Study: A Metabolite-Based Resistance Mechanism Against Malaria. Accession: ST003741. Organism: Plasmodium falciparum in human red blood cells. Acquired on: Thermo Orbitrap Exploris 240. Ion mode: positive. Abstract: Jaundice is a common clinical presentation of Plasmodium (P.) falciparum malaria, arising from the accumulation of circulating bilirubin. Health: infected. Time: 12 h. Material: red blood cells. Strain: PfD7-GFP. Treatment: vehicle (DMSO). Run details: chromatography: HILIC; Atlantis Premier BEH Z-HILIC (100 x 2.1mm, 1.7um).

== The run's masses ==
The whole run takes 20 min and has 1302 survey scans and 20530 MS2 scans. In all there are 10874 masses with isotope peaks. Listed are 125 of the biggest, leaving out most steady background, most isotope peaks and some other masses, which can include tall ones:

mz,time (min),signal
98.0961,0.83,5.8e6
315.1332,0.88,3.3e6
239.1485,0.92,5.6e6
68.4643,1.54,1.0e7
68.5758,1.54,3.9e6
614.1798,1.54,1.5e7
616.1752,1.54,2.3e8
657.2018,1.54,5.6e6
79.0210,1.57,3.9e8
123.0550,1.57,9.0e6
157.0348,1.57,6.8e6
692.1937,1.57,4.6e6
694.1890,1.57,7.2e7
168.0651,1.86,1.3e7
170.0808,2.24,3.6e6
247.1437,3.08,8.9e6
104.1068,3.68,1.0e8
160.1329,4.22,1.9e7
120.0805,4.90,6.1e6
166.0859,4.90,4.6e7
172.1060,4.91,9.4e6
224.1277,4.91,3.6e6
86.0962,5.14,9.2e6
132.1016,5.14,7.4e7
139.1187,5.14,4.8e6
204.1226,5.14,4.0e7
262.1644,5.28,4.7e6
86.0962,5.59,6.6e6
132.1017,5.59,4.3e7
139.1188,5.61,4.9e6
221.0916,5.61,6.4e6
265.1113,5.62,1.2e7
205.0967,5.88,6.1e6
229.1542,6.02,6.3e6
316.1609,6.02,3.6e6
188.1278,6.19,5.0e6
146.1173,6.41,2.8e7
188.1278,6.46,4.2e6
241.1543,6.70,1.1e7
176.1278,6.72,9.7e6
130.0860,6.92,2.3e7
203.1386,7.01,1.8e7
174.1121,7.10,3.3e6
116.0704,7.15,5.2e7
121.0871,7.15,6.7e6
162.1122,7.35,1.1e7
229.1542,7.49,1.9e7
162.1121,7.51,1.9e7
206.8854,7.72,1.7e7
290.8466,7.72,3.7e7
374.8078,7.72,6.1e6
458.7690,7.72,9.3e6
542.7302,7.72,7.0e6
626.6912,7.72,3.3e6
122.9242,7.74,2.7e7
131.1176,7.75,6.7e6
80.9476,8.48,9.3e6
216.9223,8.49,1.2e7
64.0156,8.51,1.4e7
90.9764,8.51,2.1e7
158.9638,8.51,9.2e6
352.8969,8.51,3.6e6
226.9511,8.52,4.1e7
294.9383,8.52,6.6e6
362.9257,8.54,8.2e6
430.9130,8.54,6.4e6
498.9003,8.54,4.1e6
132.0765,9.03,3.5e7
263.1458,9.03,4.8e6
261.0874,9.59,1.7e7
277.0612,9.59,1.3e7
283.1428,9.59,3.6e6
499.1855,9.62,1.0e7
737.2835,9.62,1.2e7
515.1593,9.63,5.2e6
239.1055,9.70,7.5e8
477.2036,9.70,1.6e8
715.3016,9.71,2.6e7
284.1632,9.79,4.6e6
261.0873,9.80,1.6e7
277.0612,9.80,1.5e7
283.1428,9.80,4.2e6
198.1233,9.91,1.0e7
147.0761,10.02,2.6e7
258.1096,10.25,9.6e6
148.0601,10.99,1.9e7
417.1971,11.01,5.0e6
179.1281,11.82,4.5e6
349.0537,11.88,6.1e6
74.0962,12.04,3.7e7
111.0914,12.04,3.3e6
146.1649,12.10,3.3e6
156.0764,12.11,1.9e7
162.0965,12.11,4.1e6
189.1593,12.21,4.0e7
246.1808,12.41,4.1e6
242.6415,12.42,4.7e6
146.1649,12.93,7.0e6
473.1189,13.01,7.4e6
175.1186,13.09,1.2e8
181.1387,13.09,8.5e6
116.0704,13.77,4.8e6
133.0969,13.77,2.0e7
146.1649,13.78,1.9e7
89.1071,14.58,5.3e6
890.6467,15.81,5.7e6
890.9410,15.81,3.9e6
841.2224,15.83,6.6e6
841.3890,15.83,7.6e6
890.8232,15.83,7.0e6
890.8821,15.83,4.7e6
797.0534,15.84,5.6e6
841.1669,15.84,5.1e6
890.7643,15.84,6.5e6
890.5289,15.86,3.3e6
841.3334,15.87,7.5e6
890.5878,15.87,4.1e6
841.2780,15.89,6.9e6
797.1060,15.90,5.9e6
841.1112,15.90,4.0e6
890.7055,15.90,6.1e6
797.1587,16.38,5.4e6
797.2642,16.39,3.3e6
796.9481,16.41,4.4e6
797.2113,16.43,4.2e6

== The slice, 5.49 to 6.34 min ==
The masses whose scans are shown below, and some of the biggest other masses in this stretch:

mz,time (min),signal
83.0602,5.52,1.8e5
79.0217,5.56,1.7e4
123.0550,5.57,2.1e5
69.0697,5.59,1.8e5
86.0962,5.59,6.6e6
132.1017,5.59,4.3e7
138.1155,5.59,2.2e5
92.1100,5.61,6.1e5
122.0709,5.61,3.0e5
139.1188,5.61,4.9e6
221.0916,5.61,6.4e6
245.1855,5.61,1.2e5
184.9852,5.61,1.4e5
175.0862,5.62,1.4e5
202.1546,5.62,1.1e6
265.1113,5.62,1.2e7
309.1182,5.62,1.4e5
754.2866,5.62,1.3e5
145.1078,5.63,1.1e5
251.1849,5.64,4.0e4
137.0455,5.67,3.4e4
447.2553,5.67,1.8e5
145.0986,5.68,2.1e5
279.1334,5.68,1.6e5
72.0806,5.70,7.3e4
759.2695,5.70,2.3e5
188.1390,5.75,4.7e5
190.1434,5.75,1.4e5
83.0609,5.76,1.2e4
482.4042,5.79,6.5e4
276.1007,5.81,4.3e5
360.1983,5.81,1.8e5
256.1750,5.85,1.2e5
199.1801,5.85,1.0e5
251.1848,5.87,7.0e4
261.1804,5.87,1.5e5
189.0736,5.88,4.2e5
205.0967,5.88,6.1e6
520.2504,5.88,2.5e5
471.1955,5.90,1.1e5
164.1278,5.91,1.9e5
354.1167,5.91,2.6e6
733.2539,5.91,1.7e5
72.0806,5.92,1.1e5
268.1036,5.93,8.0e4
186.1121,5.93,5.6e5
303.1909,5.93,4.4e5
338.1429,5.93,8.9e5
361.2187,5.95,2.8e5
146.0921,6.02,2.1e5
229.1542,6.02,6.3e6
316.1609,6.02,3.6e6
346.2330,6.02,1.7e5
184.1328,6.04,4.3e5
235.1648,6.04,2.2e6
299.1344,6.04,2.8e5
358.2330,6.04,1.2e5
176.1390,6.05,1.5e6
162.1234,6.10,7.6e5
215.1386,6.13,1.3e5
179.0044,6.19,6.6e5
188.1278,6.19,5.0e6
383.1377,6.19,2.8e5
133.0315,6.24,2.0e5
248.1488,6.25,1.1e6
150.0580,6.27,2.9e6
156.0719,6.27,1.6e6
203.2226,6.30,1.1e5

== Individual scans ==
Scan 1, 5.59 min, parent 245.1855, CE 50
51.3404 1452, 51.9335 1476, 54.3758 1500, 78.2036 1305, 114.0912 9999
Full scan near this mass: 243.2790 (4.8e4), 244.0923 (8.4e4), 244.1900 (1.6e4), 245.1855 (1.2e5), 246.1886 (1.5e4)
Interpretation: The ion is C12H25N2O3+. A better scan would help confirm this.
Peaks:
- 114.0912 C6H12NO+

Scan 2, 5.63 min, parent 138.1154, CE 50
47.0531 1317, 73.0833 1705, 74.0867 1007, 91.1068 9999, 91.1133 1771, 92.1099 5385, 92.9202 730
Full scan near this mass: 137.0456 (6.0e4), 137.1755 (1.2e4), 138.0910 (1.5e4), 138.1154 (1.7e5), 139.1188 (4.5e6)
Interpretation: Precursor loses CH2O2 to 92.1099, C3H9NO2 to 47.0531.

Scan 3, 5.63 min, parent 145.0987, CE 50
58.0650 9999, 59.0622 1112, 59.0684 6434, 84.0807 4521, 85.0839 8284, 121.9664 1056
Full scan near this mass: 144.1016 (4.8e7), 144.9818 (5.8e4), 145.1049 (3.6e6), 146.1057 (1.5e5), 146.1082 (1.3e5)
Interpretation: Small ions: 84.0807 C5H10N+, 58.0650 C3H8N+. The spectrum may be mixed.

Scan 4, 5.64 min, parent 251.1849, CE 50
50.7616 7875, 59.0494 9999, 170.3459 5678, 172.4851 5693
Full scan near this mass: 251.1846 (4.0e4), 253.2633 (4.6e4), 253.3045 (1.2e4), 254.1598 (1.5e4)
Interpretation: Tentative composition C12H27O5+. A better scan would help confirm this. Much of the strong signal is not assigned to this ion.

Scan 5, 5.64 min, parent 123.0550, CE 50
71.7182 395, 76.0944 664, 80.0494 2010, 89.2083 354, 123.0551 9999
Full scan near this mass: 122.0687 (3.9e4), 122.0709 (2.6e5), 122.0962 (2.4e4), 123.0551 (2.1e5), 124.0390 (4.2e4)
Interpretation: Ion C6H7N2O+, likely [M+H]+ of C6H6N2O; structure open. A better scan would help confirm this.
Peaks:
- 123.0551 precursor
- 80.0494 C5H6N+ (loss of HNCO)
Chance of each structure for C6H6N2O [M+H]+:
- Nicotinamide, NC(=O)c1cccnc1: 39%
- Isonicotinamide, NC(=O)c1ccncc1: 9%
- 4H-pyrrolo[1,2-e][1,2,5]oxadiazine, C1=NOc2cccn2C1: 6%
- other: 46%

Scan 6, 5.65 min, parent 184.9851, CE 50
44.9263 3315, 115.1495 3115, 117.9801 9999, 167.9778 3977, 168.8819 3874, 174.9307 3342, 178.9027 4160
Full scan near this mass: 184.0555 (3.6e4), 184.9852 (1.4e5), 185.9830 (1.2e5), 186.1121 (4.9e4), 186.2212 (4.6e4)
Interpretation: Reads as inorganic or metal-containing ion.

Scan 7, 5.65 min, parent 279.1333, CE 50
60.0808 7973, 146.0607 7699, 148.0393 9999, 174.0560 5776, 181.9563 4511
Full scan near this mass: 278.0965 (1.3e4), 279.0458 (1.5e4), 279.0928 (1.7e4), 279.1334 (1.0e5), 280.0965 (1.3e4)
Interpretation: Tentative composition C14H19N2O4+. A better scan would help confirm this.
Peaks:
- 148.0393 C8H6NO2+
- 146.0607 C9H8NO+
- 60.0808 C3H10N+

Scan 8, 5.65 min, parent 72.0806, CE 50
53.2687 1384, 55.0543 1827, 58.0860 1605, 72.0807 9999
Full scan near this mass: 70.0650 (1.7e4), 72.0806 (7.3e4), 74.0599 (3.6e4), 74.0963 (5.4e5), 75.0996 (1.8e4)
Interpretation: The ion is C4H10N+. A better scan would help confirm this.

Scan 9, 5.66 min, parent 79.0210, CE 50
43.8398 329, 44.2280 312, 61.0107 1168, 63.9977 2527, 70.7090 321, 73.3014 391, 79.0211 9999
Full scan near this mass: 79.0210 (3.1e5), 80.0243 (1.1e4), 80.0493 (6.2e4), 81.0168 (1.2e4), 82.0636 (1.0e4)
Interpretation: [M+H]+ of C2H6OS: Dimethyl sulfoxide, C[S+](C)[O-].
Peaks:
- 79.0211 precursor
- 61.0107 C2H5S+ (loss of H2O)
Chance of each structure for C2H6OS [M+H]+:
- Dimethyl sulfoxide, C[S+](C)[O-]: 90%
- other: 10%

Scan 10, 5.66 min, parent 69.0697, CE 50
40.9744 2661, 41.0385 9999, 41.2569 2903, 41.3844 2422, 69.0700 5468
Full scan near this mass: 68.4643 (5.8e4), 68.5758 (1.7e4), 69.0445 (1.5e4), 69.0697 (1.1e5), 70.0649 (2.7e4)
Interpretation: Tentative composition C5H9+. Possibly formed in the source.
Peaks:
- 69.0700 precursor
- 41.0385 C3H5+ (loss of C2H4)

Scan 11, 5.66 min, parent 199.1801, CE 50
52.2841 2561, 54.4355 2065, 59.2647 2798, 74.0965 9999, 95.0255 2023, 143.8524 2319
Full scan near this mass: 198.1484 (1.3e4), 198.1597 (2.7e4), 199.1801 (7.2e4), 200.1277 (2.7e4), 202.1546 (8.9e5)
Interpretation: Ion C11H23N2O+, likely [M+H]+ of C11H22N2O; structure open.

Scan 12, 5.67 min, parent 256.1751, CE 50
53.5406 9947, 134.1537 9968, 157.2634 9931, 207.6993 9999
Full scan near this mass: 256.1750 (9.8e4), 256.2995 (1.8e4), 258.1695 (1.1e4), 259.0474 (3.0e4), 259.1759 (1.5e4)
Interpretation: Tentative composition C10H26NO6+. This ion alone may not settle the call. Much of the strong signal is not assigned to this ion.

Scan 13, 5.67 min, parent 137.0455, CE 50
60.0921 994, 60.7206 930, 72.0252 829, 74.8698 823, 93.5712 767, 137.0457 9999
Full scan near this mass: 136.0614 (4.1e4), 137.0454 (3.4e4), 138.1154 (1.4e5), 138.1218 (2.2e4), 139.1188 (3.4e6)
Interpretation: The ion is C5H5N4O+. A better scan would help confirm this.

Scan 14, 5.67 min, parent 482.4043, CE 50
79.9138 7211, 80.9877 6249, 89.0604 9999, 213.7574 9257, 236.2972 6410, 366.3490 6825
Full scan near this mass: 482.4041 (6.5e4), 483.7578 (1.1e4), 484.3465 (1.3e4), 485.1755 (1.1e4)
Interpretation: Tentative composition C25H56NO7+. A better scan would help confirm this. Much of the strong signal is not assigned to this ion.

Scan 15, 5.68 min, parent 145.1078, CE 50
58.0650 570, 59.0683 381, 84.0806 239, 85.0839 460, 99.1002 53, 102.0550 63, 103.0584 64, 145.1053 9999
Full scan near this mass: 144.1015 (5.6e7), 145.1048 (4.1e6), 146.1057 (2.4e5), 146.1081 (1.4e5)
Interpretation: Small ions: 84.0806 C5H10N+, 58.0650 C3H8N+.

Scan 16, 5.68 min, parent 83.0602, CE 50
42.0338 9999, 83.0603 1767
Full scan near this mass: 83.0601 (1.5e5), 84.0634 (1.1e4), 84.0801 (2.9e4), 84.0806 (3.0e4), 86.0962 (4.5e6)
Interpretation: The ion is C4H7N2+. A better scan would help confirm this.
Peaks:
- 83.0603 precursor
- 42.0338 C2H4N+ (loss of C2H3N)

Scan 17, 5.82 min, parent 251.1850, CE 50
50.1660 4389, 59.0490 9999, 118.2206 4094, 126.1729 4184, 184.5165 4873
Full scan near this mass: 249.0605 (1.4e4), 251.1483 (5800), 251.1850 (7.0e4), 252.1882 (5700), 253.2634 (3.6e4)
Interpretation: The ion is C12H27O5+. A better scan would help confirm this. Much of the strong signal is not assigned to this ion.

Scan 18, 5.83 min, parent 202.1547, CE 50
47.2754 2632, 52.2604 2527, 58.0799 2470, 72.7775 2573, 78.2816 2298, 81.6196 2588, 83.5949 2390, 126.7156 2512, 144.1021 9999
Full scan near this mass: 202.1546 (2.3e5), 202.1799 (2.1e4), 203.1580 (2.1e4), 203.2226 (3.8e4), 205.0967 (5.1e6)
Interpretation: Tentative composition C9H20N3O2+. Much of the strong signal is not assigned to this ion.

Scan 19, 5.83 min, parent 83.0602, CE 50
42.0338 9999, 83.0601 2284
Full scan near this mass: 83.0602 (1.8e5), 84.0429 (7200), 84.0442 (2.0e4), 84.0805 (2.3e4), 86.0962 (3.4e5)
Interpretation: The ion is C4H7N2+. A better scan would help confirm this.
Peaks:
- 83.0601 precursor
- 42.0338 C2H4N+ (loss of C2H3N)

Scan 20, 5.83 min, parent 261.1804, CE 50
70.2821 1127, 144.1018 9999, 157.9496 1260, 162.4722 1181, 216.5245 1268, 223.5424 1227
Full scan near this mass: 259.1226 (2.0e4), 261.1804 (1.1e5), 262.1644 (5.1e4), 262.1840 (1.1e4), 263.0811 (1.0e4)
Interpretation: The ion is C12H25N2O4+. A better scan would help confirm this.
Peaks:
- 144.1018 C7H14NO2+

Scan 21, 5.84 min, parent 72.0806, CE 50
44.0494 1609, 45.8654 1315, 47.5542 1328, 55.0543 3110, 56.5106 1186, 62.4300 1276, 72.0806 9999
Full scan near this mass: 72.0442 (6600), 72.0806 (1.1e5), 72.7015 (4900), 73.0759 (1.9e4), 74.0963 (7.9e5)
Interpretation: The ion is C4H10N+. Possibly formed in the source.

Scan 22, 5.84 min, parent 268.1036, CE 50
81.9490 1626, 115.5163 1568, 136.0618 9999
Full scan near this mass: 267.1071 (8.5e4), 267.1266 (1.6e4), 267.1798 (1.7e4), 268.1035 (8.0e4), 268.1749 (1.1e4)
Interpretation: The ion is C10H14N5O4+. A better scan would help confirm this.
Peaks:
- 136.0618 C5H6N5+
Chance of each structure for C10H13N5O4 [M+H]+:
- 2-(hydroxymethyl)-5-(2-imino-1H-purin-9-yl)oxolane-3,4-diol, N=c1nc2c(c[nH]1)ncn2C1OC(CO)C(O)C1O: 20%
- 2-(6-aminopurin-9-yl)oxane-3,4,5-triol, Nc1ncnc2c1ncn2C1OCC(O)C(O)C1O: 6%
- Adenosine, Nc1ncnc2c1ncn2C1OC(CO)C(O)C1O: 5%
- other: 69%

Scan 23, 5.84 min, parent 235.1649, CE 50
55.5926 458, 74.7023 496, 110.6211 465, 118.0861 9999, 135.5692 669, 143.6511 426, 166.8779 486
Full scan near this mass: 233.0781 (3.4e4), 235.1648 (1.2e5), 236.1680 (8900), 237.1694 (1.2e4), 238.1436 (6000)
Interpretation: The ion is C10H23N2O4+.
Peaks:
- 118.0861 C5H12NO2+

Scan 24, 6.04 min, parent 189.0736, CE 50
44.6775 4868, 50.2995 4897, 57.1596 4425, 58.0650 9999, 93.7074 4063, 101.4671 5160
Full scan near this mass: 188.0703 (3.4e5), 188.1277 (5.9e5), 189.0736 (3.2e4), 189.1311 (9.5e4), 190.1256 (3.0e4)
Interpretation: The ion is C11H10NO2+. The selected precursor is its M+1 isotope peak. The spectrum may be mixed.

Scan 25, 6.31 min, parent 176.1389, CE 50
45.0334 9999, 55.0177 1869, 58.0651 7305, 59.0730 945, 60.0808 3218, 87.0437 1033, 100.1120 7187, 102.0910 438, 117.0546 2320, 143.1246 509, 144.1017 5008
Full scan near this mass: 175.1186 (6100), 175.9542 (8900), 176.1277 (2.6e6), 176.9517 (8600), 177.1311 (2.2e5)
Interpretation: Tentative composition C7H18N3O2+. A better scan would help confirm this. The spectrum may be mixed.
Peaks:
- 102.0910 C5H12NO+ (loss of C2H6N2O)
- 100.1120 C6H14N+ (loss of CH4N2O2)
- 87.0437 C4H7O2+ (loss of C3H11N3)
- 60.0808 C3H10N+
- 58.0651 C3H8N+
- 55.0177 C3H3O+
- 45.0334 C2H5O+

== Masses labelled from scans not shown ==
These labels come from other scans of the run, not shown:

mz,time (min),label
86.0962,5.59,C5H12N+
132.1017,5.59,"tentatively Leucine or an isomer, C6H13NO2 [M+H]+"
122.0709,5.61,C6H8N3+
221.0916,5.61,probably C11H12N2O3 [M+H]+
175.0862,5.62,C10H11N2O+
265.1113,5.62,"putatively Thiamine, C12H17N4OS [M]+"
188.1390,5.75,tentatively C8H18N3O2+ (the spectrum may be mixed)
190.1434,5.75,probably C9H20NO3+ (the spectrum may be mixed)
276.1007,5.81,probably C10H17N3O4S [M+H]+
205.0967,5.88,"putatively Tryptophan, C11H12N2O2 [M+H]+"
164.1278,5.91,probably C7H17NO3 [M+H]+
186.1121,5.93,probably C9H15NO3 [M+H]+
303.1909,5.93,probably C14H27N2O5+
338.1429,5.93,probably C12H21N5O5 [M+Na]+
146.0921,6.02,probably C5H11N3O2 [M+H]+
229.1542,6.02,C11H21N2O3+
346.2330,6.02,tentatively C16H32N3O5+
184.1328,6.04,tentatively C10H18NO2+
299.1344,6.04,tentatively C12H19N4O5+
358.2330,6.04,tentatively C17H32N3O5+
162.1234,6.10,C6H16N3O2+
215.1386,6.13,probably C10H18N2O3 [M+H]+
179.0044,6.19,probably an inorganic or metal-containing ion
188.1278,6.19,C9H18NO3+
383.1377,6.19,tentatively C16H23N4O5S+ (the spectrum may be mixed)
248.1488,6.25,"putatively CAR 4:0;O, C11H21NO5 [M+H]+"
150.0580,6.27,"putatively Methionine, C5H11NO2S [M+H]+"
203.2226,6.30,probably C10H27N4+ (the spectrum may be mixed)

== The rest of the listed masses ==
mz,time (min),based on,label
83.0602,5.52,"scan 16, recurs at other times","probably C4H7N2+ (perhaps background, or a peak's tail)"
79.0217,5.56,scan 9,"Dimethyl sulfoxide, C2H6OS [M+H]+, usually a lab contaminant"
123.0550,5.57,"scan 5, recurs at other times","probably C6H6N2O [M+H]+ (perhaps background, or a peak's tail)"
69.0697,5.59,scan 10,tentatively C5H9+
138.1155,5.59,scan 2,no label
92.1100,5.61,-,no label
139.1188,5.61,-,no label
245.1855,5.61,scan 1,probably C12H25N2O3+
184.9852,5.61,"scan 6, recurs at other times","probably an inorganic or metal-containing ion (perhaps background, or a peak's tail)"
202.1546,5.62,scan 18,tentatively C9H20N3O2+ (the spectrum may be mixed)
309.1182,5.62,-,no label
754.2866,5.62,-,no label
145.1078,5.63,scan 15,no label
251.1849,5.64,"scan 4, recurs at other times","tentatively C12H27O5+ (the spectrum may be mixed) (perhaps background, or a peak's tail)"
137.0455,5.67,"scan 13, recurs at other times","probably C5H5N4O+ (perhaps background, or a peak's tail)"
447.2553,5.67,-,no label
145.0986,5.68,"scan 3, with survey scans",probably an isotope peak of 144.1016
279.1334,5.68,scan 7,tentatively C14H19N2O4+
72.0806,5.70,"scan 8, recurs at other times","probably C4H10N+ (perhaps background, or a peak's tail)"
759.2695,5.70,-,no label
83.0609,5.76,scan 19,probably C4H7N2+
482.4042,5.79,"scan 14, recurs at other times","tentatively C25H56NO7+ (the spectrum may be mixed) (perhaps background, or a peak's tail)"
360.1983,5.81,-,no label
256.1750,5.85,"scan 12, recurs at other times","tentatively C10H26NO6+ (the spectrum may be mixed) (perhaps background, or a peak's tail)"
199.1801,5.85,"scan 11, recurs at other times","probably C11H22N2O [M+H]+ (perhaps background, or a peak's tail)"
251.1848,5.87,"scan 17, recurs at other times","probably C12H27O5+ (the spectrum may be mixed) (perhaps background, or a peak's tail)"
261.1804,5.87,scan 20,probably C12H25N2O4+
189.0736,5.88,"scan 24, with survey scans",probably an isotope peak of 188.0702
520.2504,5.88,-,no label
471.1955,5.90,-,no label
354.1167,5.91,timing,probably [M+K]+ of the molecule that gives 338.1429 (C12H21N5O5)
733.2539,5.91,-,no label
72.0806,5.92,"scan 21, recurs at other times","probably C4H10N+ (perhaps background, or a peak's tail)"
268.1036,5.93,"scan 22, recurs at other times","probably C10H14N5O4+ (perhaps background, or a peak's tail)"
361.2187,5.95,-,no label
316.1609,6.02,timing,probably [M+H]+ of the molecule that gives 338.1429 (C12H21N5O5)
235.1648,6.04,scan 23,C10H23N2O4+
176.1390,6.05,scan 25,tentatively C7H18N3O2+ (the spectrum may be mixed)
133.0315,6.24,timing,probably [M+H-NH3]+ of the molecule that gives 150.0580 (putatively Methionine)
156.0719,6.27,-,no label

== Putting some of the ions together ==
- At 5.93 min, 3 masses probably come from one molecule, C12H21N5O5: 338.1429 [M+Na]+, 316.1609 [M+H]+ and 354.1167 [M+K]+.
- At 6.27 min, 2 masses probably come from one molecule, putatively Methionine (C5H11NO2S): 150.0580 [M+H]+ and 133.0315 [M+H-NH3]+.